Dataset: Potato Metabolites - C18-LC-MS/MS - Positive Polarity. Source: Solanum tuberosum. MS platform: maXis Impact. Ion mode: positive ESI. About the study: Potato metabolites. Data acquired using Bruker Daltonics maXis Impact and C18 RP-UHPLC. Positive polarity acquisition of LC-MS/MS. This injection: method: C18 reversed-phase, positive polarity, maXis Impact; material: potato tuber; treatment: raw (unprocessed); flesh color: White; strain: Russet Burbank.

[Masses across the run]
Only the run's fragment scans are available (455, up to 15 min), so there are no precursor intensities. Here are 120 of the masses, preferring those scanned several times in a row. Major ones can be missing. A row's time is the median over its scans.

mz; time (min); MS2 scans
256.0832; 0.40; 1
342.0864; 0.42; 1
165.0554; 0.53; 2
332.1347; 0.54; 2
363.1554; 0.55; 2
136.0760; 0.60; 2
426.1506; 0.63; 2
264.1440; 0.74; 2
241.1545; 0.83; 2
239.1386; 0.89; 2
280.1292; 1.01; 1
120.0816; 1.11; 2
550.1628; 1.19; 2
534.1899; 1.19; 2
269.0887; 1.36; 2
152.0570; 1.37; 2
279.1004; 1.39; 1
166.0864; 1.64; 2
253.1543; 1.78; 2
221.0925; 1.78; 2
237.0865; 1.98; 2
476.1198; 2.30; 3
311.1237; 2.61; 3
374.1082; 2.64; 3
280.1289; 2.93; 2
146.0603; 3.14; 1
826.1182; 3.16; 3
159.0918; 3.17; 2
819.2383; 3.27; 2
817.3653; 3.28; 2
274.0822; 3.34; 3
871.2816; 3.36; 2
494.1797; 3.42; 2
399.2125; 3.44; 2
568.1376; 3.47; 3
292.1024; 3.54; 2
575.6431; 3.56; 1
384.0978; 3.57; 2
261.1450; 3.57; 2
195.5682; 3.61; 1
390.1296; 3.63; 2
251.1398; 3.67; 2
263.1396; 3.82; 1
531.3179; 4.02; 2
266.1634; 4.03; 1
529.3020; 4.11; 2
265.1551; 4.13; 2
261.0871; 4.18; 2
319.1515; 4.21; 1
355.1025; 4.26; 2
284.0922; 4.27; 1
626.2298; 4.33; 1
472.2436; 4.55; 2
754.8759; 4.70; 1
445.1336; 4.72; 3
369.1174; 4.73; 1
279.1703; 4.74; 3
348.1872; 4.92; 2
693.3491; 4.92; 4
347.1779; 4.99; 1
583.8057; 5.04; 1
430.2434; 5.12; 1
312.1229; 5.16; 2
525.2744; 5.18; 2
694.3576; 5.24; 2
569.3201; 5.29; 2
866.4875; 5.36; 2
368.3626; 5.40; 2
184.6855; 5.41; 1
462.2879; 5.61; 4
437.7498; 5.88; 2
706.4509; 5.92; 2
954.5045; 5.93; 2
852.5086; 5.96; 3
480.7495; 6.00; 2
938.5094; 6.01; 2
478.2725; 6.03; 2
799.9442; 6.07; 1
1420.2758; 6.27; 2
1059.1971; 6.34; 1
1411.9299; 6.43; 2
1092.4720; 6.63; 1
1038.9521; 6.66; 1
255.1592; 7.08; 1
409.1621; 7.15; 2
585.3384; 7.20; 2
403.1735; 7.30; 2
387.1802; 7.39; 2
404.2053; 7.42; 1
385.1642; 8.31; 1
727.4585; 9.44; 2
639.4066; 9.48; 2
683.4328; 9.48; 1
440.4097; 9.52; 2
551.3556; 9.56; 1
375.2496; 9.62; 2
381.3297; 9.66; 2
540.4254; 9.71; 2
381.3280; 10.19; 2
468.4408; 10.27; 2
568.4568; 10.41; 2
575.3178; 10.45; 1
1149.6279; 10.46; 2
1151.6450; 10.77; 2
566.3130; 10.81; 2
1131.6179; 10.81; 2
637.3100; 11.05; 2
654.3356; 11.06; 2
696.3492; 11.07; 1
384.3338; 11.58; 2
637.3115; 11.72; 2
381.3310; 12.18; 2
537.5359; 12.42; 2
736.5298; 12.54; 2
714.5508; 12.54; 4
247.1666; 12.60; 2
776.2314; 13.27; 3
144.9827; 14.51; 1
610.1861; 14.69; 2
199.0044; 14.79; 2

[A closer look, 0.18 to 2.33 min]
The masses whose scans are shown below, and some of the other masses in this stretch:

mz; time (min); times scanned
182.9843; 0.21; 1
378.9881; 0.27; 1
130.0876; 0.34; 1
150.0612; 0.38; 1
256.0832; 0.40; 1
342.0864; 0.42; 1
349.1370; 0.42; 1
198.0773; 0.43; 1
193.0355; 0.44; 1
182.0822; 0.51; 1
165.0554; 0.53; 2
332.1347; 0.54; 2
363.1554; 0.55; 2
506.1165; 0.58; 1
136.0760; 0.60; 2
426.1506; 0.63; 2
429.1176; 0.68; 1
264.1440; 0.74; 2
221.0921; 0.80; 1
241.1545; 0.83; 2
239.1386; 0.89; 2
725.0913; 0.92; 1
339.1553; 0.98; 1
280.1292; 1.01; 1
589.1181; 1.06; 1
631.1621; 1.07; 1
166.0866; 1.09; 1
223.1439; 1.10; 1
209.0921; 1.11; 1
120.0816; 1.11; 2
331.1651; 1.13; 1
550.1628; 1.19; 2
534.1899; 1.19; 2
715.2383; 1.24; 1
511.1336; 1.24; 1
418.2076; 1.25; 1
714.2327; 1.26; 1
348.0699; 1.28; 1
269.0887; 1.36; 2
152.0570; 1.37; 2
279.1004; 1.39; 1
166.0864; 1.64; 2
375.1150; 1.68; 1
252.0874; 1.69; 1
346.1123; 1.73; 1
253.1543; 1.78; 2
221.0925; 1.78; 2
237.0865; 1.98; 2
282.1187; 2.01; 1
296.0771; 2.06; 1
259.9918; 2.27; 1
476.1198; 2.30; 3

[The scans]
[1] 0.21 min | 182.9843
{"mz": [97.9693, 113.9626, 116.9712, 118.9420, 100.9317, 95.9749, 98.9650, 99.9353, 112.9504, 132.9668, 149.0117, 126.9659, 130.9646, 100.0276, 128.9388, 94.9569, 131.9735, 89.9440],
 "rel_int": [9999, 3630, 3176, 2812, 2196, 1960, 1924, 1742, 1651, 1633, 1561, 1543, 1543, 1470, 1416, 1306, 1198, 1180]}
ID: Likely inorganic or metal-containing ion. A better scan would help confirm this. Confidence 0.76.

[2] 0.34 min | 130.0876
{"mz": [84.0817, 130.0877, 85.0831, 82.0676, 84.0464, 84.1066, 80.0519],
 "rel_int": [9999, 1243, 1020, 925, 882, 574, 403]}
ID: Precursor loses CH2O2 to 84.0817. Low-mass fragments fit 84.0817 C5H10N+.

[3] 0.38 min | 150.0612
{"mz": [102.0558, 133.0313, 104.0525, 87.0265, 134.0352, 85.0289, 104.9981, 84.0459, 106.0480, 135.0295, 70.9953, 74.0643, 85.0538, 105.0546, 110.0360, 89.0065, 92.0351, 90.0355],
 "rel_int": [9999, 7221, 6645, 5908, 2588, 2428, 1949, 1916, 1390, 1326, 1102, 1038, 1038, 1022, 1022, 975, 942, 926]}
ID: Low-mass fragments fit 102.0558 C4H8NO2+.

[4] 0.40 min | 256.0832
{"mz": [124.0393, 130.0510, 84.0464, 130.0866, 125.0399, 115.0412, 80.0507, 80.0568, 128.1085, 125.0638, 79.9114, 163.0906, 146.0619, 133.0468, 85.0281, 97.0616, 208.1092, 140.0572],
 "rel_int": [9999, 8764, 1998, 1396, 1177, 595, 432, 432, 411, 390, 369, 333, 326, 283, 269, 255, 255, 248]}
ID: Likely formula C11H13NO6 ([M+H]+, ion C11H14NO6+). A better scan would help confirm this. Confidence 0.73.
Peaks: 130.0510 C5H8NO3+; 124.0393 C6H6NO2+
Chance of each structure for C11H13NO6 [M+H]+: ribosylnicotinic acid, O=C([O-])c1ccc[n+](C2OC(CO)C(O)C2O)c1: 0.34; O=C([O-])c1ccc[n+](C2OCC(O)C(O)C2O)c1: 0.04; none of these: 0.62

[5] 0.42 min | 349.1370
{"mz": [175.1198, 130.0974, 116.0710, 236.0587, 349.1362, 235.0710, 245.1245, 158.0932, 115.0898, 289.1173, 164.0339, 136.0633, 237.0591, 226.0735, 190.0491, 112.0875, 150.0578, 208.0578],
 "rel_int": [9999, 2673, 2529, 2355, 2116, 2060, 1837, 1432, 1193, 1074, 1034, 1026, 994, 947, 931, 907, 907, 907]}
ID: Likely formula C12H20N4O8 ([M+H]+, ion C12H21N4O8+). Confidence 0.87.
Peaks: 349.1362 precursor; 245.1245 C9H17N4O4+; 235.0710 C11H11N2O4+; 190.0491 C10H8NO3+; 175.1198 C6H15N4O2+; 164.0339 C8H6NO3+; 158.0932 C6H12N3O2+; 136.0633 C7H8N2O+•; 130.0974 C5H12N3O+; 116.0710 C5H10NO2+; 112.0875 C5H10N3+
Chance of each structure for C12H20N4O8 [M+H]+: N=C(N)NCCCC(NC(=O)C(O)(CC(=O)O)CC(=O)O)C(=O)O: 0.26; N2-(2-Carboxymethyl-2-hydroxysuccinoyl)arginine, COC(=O)C(O)(CC(=O)O)C(=O)NC(CCCNC(=N)N)C(=O)O: 0.06; none of these: 0.68

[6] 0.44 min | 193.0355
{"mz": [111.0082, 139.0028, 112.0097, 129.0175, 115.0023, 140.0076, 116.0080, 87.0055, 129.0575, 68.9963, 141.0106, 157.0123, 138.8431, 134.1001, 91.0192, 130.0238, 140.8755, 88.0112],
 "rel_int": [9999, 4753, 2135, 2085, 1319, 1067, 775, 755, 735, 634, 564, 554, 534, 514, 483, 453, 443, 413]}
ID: Likely Citric acid, O=C(O)CC(O)(CC(=O)O)C(=O)O (C6H8O7, [M+H]+). A better scan would help confirm this. Confidence 0.81.
Peaks: 157.0123 C6H5O5+ (loss of 2 H2O); 129.0175 C5H5O4+ (loss of CH2O2 + H2O); 115.0023 C4H3O4+ (loss of C2H6O3); 111.0082 C5H3O3+; 68.9963 C3HO2+
Chance of each structure for C6H8O7 [M+H]+: Citric acid, O=C(O)CC(O)(CC(=O)O)C(=O)O: 0.81; none of these: 0.19

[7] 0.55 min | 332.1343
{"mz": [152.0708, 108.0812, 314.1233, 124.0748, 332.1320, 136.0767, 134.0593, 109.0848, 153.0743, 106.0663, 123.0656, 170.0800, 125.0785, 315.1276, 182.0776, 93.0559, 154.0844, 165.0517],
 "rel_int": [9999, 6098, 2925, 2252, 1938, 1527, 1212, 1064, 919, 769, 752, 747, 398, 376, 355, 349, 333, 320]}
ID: [M+H]+ of C14H21NO8; a weak lead is Pyridoxine + O-Hex, Cc1ncc(COC2OC(CO)C(O)C(O)C2O)c(CO)c1O or something close to it. Confidence 0.66.
Peaks: 332.1320 precursor; 314.1233 C14H20NO7+ (loss of H2O); 152.0708 C8H10NO2+; 136.0767 C8H10NO+; 134.0593 C8H8NO+; 124.0748 C7H10NO+; 123.0656 C4H11O4+; 108.0812 C7H10N+
Chance of each structure for C14H21NO8 [M+H]+: Pyridoxine + O-Hex, Cc1ncc(COC2OC(CO)C(O)C(O)C2O)c(CO)c1O: 0.24; Cc1ncc(COCC2OC(O)C(O)C(O)C2O)c(CO)c1O: 0.06; Cc1ncc(COC2(CO)OC(CO)C(O)C2O)c(CO)c1O: 0.04; none of these: 0.66

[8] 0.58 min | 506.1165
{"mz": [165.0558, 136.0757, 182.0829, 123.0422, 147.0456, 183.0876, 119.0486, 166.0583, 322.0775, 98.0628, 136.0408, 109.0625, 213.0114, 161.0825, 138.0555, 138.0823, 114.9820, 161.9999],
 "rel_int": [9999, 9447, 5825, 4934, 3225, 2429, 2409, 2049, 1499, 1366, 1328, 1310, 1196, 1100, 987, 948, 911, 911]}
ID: Low-mass fragments fit 138.0555 C7H8NO2+.

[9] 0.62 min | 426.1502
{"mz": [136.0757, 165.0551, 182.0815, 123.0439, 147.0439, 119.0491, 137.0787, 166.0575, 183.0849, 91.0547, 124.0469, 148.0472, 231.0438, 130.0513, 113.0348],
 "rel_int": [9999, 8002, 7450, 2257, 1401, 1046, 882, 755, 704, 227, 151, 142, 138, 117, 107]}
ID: Tentative formulas, best first: C18H24N3O9+, score 0.29.

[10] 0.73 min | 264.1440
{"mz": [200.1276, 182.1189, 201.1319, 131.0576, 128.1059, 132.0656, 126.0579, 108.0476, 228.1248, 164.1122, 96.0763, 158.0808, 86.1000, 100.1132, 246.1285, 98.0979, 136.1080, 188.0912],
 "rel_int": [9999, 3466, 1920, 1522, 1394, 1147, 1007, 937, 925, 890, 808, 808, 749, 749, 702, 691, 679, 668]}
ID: Likely formula C11H21NO6 ([M+H]+, ion C11H22NO6+). A better scan would help confirm this. Confidence 0.92.
Peaks: 200.1276 C10H18NO3+ (loss of CH2O2 + H2O); 188.0912 C8H14NO4+ (loss of C3H8O2); 158.0808 C7H12NO3+; 132.0656 C5H10NO3+
Chance of each structure for C11H21NO6 [M+H]+: CC(C)CC(NCC(=O)C(O)C(O)CO)C(=O)O: 0.17; CC(C)CC(NCC1(O)OCC(O)C1O)C(=O)O (in silico): 0.15; none of these: 0.68

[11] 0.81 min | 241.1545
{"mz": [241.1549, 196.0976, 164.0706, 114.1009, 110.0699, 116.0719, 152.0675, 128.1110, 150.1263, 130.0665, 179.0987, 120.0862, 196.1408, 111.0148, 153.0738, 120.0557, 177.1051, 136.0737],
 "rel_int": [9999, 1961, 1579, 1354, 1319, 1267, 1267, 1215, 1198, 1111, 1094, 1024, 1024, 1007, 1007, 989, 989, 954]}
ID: Best ion formula, uncertain: C12H21N2O3+.

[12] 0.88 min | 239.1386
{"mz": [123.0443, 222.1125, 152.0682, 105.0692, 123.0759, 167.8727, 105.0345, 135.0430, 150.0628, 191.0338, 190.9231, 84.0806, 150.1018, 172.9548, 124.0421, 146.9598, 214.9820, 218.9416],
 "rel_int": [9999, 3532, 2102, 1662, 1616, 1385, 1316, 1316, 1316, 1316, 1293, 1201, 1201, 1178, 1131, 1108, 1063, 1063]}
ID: Best ion formula, uncertain: C12H19N2O3+. Confidence 0.53.
Peaks: 222.1125 C12H16NO3+ (loss of NH3); 123.0759 C3H11N2O3+; 123.0443 C7H7O2+; 105.0692 C8H9+; 105.0345 C7H5O+; 84.0806 C5H10N+
Chance of each structure for C12H18N2O3 [M+H]+: NCCCCNC(=O)COc1ccc(O)cc1 (in silico): 0.12; none of these: 0.88

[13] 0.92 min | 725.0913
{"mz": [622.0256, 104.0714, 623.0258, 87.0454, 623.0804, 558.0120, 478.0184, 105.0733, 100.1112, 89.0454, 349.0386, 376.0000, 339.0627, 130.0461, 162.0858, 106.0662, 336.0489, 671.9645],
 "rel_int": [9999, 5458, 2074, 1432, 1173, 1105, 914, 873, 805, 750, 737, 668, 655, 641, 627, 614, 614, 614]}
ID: Low-mass fragments fit 106.0662 C7H8N+, 104.0714 C4H10NO2+, 100.1112 C6H14N+.

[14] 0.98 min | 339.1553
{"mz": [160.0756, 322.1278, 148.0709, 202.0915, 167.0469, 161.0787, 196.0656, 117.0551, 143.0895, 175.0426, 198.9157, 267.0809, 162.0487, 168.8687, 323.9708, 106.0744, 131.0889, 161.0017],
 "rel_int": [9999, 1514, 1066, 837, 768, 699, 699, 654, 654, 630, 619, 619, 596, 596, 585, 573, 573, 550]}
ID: Best ion formula, uncertain: C16H23N2O6+. Confidence 0.67.
Peaks: 322.1278 C16H20NO6+ (loss of NH3); 160.0756 C10H10NO+; 117.0551 C5H9O3+
Chance of each structure for C16H22N2O6 [M+H]+: Desoxyfructo-serotonin, O=C(CNCCc1c[nH]c2ccc(O)cc12)C(O)C(O)C(O)CO: 0.18; none of these: 0.82

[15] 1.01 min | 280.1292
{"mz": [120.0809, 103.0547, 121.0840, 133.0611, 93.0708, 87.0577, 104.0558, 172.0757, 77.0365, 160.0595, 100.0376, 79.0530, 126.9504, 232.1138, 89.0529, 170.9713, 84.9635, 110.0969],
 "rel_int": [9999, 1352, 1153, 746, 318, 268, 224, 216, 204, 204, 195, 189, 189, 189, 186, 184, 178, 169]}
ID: Best ion formula, uncertain: C13H18N3O4+. Confidence 0.62.
Peaks: 133.0611 C4H9N2O3+; 120.0809 C8H10N+; 103.0547 C8H7+
Chance of each structure for C13H17N3O4 [M+H]+: Phe-Asn, NC(=O)CC(NC(=O)C(N)Cc1ccccc1)C(=O)O: 0.08; Phe-Gly-Gly, NC(Cc1ccccc1)C(=O)NCC(=O)NCC(=O)O: 0.05; NC(=O)C(CC(=O)O)NC(=O)C(N)Cc1ccccc1: 0.04; none of these: 0.83

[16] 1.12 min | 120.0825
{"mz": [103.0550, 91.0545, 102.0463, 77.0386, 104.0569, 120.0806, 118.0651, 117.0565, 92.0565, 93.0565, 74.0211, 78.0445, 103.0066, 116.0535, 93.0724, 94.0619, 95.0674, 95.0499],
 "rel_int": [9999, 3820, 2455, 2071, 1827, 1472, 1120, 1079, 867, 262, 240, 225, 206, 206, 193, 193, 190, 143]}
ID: Precursor loses NH3 to 103.0550. Low-mass fragments fit 118.0651 C8H8N+, 103.0550 C8H7+, 91.0545 C7H7+, 77.0386 C6H5+.

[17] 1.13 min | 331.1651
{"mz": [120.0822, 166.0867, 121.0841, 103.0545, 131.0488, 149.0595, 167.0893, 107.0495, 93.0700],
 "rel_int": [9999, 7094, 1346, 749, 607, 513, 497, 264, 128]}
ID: Ion formula C18H23N2O4+; adduct and structure open.

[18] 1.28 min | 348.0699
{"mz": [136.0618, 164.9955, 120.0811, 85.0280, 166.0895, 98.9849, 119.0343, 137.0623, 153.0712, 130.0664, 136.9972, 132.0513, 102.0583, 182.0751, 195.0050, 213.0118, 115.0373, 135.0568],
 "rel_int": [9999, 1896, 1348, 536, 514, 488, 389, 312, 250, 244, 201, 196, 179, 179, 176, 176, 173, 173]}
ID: Likely adenosine 5'-monophosphate, Nc1ncnc2c1ncn2C1OC(COP(=O)(O)O)C(O)C1O (C10H14N5O7P, [M+H]+). Confidence 0.72.
Peaks: 136.0618 C5H6N5+ protonated adenine; 120.0811 C8H10N+; 85.0280 C4H5O2+
Chance of each structure for C10H14N5O7P [M+H]+: adenosine 5'-monophosphate, Nc1ncnc2c1ncn2C1OC(COP(=O)(O)O)C(O)C1O: 0.72; 2'-Adenylic acid, Nc1ncnc2c1ncn2C1OC(CO)C(O)C1OP(=O)(O)O: 0.05; 3'-AMP, Nc1ncnc2c1ncn2C1OC(CO)C(OP(=O)(O)O)C1O: 0.04; 7-(5-O-phosphono-ribofuranosyl)-7H-purin-2-amine, N=c1nc2ncn(C3OC(COP(=O)(O)O)C(O)C3O)c2c[nH]1: 0.03; none of these: 0.16

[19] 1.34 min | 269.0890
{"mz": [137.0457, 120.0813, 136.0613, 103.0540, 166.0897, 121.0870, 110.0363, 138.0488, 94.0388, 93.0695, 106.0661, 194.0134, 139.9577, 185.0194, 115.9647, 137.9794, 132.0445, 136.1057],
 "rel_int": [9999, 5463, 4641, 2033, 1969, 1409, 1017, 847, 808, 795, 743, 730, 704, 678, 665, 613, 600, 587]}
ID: Likely formula C10H12N4O5 ([M+H]+, ion C10H13N4O5+). Confidence 0.84.
Peaks: 185.0194 C6H5N2O5+ (loss of C4H8N2); 137.0457 C5H5N4O+; 136.0613 C4H10NO4+; 132.0445 C8H6NO+; 120.0813 C8H10N+; 110.0363 C6H6O2+•; 106.0661 C7H8N+; 103.0540 C8H7+; 93.0695 C7H9+
Chance of each structure for C10H12N4O5 [M+H]+: Allopurinol riboside, OCC1OC(n2ncc3c(O)ncnc32)C(O)C1O: 0.28; Inosine, O=c1nc[nH]c2c1ncn2C1OC(CO)C(O)C1O: 0.07; none of these: 0.65

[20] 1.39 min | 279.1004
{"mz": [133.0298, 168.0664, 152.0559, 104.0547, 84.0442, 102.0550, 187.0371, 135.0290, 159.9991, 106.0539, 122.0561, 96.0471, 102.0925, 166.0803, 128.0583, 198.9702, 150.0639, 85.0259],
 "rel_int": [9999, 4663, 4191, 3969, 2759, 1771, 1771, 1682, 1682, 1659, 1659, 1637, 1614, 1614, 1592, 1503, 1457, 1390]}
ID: Ion formula C10H19N2O5S+; adduct and structure open. A better scan would help confirm this.

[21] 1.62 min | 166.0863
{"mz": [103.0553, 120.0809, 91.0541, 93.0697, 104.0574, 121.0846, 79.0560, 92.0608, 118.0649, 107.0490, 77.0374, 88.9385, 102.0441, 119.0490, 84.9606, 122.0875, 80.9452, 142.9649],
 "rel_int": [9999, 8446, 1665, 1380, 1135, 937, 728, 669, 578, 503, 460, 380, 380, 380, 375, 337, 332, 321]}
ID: [M+H]+ of C9H11NO2; best candidate, uncertain: Phenylalanine, NC(Cc1ccccc1)C(=O)O. Confidence 0.66.
Peaks: 120.0809 C8H10N+ (loss of CH2O2); 118.0649 C8H8N+ (loss of CH4O2); 107.0490 C7H7O+ (loss of C2H5NO); 103.0553 C8H7+ (loss of CH5NO2); 93.0697 C7H9+ (loss of C2H3NO2); 91.0541 C7H7+ (loss of C2H5NO2)
Chance of each structure for C9H11NO2 [M+H]+: Phenylalanine, NC(Cc1ccccc1)C(=O)O: 0.66; none of these: 0.34

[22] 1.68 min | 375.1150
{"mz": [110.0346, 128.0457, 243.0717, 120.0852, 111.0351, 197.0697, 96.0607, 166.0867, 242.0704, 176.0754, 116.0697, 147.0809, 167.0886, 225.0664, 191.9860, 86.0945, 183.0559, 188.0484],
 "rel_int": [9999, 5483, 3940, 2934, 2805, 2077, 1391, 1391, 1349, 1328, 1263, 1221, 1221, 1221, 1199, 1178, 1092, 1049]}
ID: [M+H]+ of C13H18N4O9; best candidate, uncertain: Nc1c(C(=O)NC(CC(=O)O)C(=O)O)ncn1C1OC(CO)C(O)C1O. Confidence 0.58.
Peaks: 183.0559 C11H7N2O+; 166.0867 C9H12NO2+; 147.0809 C10H11O+; 128.0457 C4H6N3O2+; 110.0346 C4H4N3O+
Chance of each structure for C13H18N4O9 [M+H]+: Nc1c(C(=O)NC(CC(=O)O)C(=O)O)ncn1C1OC(CO)C(O)C1O: 0.58; none of these: 0.42

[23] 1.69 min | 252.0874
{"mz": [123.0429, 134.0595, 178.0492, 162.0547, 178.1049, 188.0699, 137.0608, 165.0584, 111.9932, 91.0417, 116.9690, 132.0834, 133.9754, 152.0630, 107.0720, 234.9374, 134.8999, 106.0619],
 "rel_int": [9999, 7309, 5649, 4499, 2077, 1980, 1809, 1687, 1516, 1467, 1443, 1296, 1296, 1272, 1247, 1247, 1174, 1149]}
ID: Best ion formula, uncertain: C12H14NO5+.

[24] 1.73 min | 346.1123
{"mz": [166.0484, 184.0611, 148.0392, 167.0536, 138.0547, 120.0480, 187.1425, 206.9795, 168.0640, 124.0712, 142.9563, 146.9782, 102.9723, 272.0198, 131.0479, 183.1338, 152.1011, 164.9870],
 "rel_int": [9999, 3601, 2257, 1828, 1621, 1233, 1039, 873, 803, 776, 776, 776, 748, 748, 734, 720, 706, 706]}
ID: Best ion formula, uncertain: C14H20NO9+. Confidence 0.85.
Peaks: 184.0611 C8H10NO4+; 148.0392 C8H6NO2+; 138.0547 C7H8NO2+

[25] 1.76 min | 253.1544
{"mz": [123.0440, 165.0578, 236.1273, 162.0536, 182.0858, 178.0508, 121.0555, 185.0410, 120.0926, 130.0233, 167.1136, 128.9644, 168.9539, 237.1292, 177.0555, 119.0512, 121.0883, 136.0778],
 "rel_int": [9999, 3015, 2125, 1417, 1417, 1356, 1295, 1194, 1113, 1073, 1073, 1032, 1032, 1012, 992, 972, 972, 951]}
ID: Likely formula C13H20N2O3 ([M+H]+, ion C13H21N2O3+). Much of the strong signal is not assigned to this ion.

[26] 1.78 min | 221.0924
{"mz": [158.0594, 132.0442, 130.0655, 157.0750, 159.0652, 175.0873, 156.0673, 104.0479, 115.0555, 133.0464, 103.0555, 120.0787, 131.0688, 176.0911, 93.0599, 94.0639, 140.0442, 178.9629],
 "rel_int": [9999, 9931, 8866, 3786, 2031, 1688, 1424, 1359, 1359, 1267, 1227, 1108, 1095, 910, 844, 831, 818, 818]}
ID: [M+H]+ of C11H12N2O3; best candidate, uncertain: Oxindolylalanine, NC(CC1C(=O)Nc2ccccc21)C(=O)O. A better scan would help confirm this. Confidence 0.51.
Peaks: 175.0873 C10H11N2O+ (loss of CH2O2); 158.0594 C10H8NO+ (loss of CH5NO2); 156.0673 C10H8N2+•; 132.0442 C8H6NO+ (loss of C3H7NO2); 130.0655 C9H8N+ (loss of C2H5NO3)
Chance of each structure for C11H12N2O3 [M+H]+: Oxindolylalanine, NC(CC1C(=O)Nc2ccccc21)C(=O)O: 0.51; 2-amino-3-(3-hydroxyindol-3-yl)propanoic acid, NC(CC1(O)C=Nc2ccccc21)C(=O)O: 0.03; none of these: 0.46

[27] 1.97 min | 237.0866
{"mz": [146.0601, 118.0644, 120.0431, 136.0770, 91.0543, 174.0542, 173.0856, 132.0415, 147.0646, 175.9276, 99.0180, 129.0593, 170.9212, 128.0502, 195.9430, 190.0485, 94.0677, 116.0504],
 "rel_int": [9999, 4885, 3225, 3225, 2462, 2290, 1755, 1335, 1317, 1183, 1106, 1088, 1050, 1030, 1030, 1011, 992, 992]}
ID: Likely Formylkynurenine, NC(CC(=O)c1ccccc1NC=O)C(=O)O (C11H12N2O4, [M+H]+). Confidence 0.82.
Peaks: 174.0542 C10H8NO2+ (loss of CH5NO2); 146.0601 C9H8NO+ (loss of C2H5NO3); 128.0502 C9H6N+; 118.0644 C8H8N+; 116.0504 C8H6N+; 99.0180 C3H3N2O2+; 91.0543 C7H7+
Chance of each structure for C11H12N2O4 [M+H]+: Formylkynurenine, NC(CC(=O)c1ccccc1NC=O)C(=O)O: 0.82; 4-(2-aminophenyl)-2-formamido-4-oxobutanoic acid, Nc1ccccc1C(=O)CC(NC=O)C(=O)O: 0.05; none of these: 0.13

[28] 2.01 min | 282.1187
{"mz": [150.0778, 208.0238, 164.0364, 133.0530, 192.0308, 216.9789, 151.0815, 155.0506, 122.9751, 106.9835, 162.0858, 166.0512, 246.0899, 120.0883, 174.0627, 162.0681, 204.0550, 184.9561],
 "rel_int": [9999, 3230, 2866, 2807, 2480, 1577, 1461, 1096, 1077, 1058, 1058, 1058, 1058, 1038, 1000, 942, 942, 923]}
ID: Best ion formula, uncertain: C11H16N5O4+. A better scan would help confirm this. Confidence 0.82.
Peaks: 208.0238 C7H4N4O4+•; 150.0778 C6H8N5+; 133.0530 C8H7NO+•

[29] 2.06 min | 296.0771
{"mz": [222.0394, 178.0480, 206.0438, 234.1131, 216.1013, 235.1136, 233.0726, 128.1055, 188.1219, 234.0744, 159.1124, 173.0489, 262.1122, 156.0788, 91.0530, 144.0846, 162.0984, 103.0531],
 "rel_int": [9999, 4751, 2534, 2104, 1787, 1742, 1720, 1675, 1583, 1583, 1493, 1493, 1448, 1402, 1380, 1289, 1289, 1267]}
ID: Best ion formula, uncertain: C13H14NO7+.

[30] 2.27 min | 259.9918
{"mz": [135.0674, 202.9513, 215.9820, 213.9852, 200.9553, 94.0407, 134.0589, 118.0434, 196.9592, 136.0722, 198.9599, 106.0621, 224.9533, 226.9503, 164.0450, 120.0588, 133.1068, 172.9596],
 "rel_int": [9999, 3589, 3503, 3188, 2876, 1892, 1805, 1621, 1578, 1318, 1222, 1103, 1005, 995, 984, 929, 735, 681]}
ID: [M+H]+ of C9H10BrNO3; best candidate, uncertain: 3-Bromo-tyrosine, NC(Cc1ccc(O)c(Br)c1)C(=O)O. Confidence 0.70.
Peaks: 224.9533 C9H6BrO2+ (loss of H2O + NH3); 213.9852 C8H9BrNO+ (loss of CH2O2); 200.9553 C7H6BrO2+ (loss of C2H5NO); 196.9592 C8H6BrO+ (loss of CH5NO2); 172.9596 C6H6BrO+ (loss of C3H5NO2); 135.0674 C8H9NO+•; 94.0407 C6H6O+•
Chance of each structure for C9H10BrNO3 [M+H]+: 3-Bromo-tyrosine, NC(Cc1ccc(O)c(Br)c1)C(=O)O: 0.70; none of these: 0.30

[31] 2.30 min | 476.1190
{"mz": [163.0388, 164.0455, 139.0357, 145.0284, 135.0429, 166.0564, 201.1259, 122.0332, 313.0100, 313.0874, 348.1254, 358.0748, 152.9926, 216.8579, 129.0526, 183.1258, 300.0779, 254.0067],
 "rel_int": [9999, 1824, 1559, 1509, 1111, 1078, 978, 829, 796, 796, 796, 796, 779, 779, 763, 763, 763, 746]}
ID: Best ion formula, uncertain: C22H22NO11+. Confidence 0.74.
Peaks: 358.0748 C14H16NO10+; 313.0874 C21H13O3+; 163.0388 C9H7O3+; 145.0284 C9H5O2+

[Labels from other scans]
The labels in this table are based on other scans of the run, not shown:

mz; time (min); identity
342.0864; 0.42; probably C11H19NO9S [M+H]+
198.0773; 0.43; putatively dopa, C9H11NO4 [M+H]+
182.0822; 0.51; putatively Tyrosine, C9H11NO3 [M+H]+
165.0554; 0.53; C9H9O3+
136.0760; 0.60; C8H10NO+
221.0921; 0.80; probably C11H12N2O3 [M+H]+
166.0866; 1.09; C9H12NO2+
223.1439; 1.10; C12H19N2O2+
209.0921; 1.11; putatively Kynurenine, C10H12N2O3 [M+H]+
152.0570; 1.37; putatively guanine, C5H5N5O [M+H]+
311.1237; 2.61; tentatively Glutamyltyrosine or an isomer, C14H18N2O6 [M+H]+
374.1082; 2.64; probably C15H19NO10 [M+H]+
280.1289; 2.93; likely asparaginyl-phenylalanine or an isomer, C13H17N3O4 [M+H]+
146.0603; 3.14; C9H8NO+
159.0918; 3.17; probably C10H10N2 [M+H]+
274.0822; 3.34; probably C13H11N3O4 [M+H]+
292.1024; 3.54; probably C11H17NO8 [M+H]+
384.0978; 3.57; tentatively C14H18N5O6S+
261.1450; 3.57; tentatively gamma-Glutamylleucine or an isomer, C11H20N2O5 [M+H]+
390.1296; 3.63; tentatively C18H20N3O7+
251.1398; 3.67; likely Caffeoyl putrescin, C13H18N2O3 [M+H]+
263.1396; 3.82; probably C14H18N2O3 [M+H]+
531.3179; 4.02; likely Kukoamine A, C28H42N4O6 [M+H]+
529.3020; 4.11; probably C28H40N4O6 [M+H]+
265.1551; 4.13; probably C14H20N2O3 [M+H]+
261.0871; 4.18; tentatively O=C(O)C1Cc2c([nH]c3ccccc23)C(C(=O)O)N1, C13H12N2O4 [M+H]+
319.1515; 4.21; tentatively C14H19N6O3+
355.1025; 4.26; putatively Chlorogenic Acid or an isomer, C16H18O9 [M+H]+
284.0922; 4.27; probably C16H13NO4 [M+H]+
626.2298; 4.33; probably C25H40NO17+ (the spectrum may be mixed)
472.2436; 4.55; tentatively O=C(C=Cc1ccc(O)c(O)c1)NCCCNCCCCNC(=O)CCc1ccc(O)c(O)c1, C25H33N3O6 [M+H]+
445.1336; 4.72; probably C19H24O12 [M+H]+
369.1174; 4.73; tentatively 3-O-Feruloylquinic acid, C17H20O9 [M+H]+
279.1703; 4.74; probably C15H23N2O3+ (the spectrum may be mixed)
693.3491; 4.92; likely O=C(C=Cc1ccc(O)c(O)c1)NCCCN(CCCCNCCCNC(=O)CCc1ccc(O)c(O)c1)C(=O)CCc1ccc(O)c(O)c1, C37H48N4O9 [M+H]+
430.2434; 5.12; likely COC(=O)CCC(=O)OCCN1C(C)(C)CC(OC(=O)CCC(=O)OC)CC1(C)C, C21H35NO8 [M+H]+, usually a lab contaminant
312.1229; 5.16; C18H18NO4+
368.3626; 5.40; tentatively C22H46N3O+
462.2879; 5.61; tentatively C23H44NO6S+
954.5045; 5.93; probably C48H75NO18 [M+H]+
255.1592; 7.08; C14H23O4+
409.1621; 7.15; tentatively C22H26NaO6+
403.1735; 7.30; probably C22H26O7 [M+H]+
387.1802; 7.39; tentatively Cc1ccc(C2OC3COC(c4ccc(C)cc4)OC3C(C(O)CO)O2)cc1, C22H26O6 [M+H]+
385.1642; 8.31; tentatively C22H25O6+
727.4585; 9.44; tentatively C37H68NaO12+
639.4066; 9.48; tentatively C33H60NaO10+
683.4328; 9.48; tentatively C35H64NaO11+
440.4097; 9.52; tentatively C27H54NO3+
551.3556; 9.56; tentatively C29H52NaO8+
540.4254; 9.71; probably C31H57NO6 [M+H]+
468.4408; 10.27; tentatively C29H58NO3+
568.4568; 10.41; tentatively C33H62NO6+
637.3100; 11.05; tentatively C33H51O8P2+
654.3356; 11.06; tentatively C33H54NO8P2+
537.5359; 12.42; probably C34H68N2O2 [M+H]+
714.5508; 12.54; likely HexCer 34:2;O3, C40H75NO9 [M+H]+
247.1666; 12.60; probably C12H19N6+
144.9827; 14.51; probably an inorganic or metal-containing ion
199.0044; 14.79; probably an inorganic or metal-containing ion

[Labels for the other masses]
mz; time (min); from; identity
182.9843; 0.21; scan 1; probably an inorganic or metal-containing ion
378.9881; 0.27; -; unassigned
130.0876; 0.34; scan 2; unassigned
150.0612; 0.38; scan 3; unassigned
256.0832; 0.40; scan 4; probably C11H13NO6 [M+H]+
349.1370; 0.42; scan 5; probably C12H20N4O8 [M+H]+
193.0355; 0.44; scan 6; likely Citric acid, C6H8O7 [M+H]+
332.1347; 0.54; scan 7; tentatively Pyridoxine + O-Hex or an isomer, C14H21NO8 [M+H]+
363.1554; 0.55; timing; probably [2M+H]+ of the molecule that gives 182.0822 (putatively Tyrosine)
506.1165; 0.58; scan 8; unassigned
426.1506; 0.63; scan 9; unassigned
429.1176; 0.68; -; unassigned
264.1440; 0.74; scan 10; probably C11H21NO6 [M+H]+
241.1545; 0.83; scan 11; tentatively C12H21N2O3+
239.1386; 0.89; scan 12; tentatively C12H19N2O3+
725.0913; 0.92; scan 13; unassigned
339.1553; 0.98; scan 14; tentatively C16H23N2O6+
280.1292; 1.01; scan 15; tentatively C13H18N3O4+
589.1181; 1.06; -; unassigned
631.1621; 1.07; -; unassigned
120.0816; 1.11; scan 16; unassigned
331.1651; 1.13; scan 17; probably C18H23N2O4+
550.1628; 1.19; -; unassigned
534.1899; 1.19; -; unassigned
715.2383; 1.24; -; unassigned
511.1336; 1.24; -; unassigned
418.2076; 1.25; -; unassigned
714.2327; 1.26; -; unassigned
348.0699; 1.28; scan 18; likely adenosine 5'-monophosphate, C10H14N5O7P [M+H]+
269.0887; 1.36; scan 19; probably C10H12N4O5 [M+H]+
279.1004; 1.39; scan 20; probably C10H19N2O5S+
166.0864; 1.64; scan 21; tentatively Phenylalanine, C9H11NO2 [M+H]+
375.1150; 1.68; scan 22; tentatively Nc1c(C(=O)NC(CC(=O)O)C(=O)O)ncn1C1OC(CO)C(O)C1O, C13H18N4O9 [M+H]+
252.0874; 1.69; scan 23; tentatively C12H14NO5+
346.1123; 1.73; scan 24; tentatively C14H20NO9+
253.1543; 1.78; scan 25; probably C13H20N2O3 [M+H]+ (the spectrum may be mixed)
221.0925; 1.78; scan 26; tentatively Oxindolylalanine, C11H12N2O3 [M+H]+
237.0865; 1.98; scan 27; likely Formylkynurenine, C11H12N2O4 [M+H]+
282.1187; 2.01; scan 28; tentatively C11H16N5O4+
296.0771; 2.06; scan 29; tentatively C13H14NO7+
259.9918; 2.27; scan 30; tentatively 3-Bromo-tyrosine, C9H10BrNO3 [M+H]+
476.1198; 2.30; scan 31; tentatively C22H22NO11+
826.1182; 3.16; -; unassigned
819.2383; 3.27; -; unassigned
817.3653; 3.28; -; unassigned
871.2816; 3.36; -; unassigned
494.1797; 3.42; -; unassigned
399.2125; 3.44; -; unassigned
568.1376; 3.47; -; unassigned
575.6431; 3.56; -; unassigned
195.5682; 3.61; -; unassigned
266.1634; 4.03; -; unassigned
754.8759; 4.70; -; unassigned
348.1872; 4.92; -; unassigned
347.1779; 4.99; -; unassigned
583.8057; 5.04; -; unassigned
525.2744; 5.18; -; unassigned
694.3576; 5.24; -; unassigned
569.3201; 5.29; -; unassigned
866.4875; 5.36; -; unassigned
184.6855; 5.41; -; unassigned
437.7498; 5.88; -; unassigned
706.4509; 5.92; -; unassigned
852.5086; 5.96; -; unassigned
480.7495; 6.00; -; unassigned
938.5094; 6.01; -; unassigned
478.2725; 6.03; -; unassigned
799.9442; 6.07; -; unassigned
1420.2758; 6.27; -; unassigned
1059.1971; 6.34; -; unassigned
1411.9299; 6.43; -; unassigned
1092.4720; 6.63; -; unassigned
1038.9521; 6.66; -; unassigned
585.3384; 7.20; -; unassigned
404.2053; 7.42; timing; probably [M+NH4]+ of the molecule that gives 387.1802 (C22H26O6)
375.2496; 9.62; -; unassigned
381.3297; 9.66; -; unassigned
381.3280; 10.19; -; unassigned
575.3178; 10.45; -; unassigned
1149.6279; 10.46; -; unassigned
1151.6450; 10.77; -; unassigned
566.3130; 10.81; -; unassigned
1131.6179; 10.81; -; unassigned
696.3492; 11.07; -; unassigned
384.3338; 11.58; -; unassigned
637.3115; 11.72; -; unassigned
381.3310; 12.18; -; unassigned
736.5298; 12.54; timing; probably [M+Na]+ of the molecule that gives 714.5508 (likely HexCer 34:2;O3)
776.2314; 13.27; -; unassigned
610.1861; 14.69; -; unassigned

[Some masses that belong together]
- At 0.51 min, 2 masses probably come from one molecule, putatively Tyrosine (C9H11NO3): 182.0822 [M+H]+ and 363.1554 [2M+H]+.
- At 7.39 min, 2 masses probably come from one molecule, tentatively Cc1ccc(C2OC3COC(c4ccc(C)cc4)OC3C(C(O)CO)O2)cc1 (C22H26O6): 387.1802 [M+H]+ and 404.2053 [M+NH4]+.
- At 12.54 min, 2 masses probably come from one molecule, likely HexCer 34:2;O3 (C40H75NO9): 714.5508 [M+H]+ and 736.5298 [M+Na]+.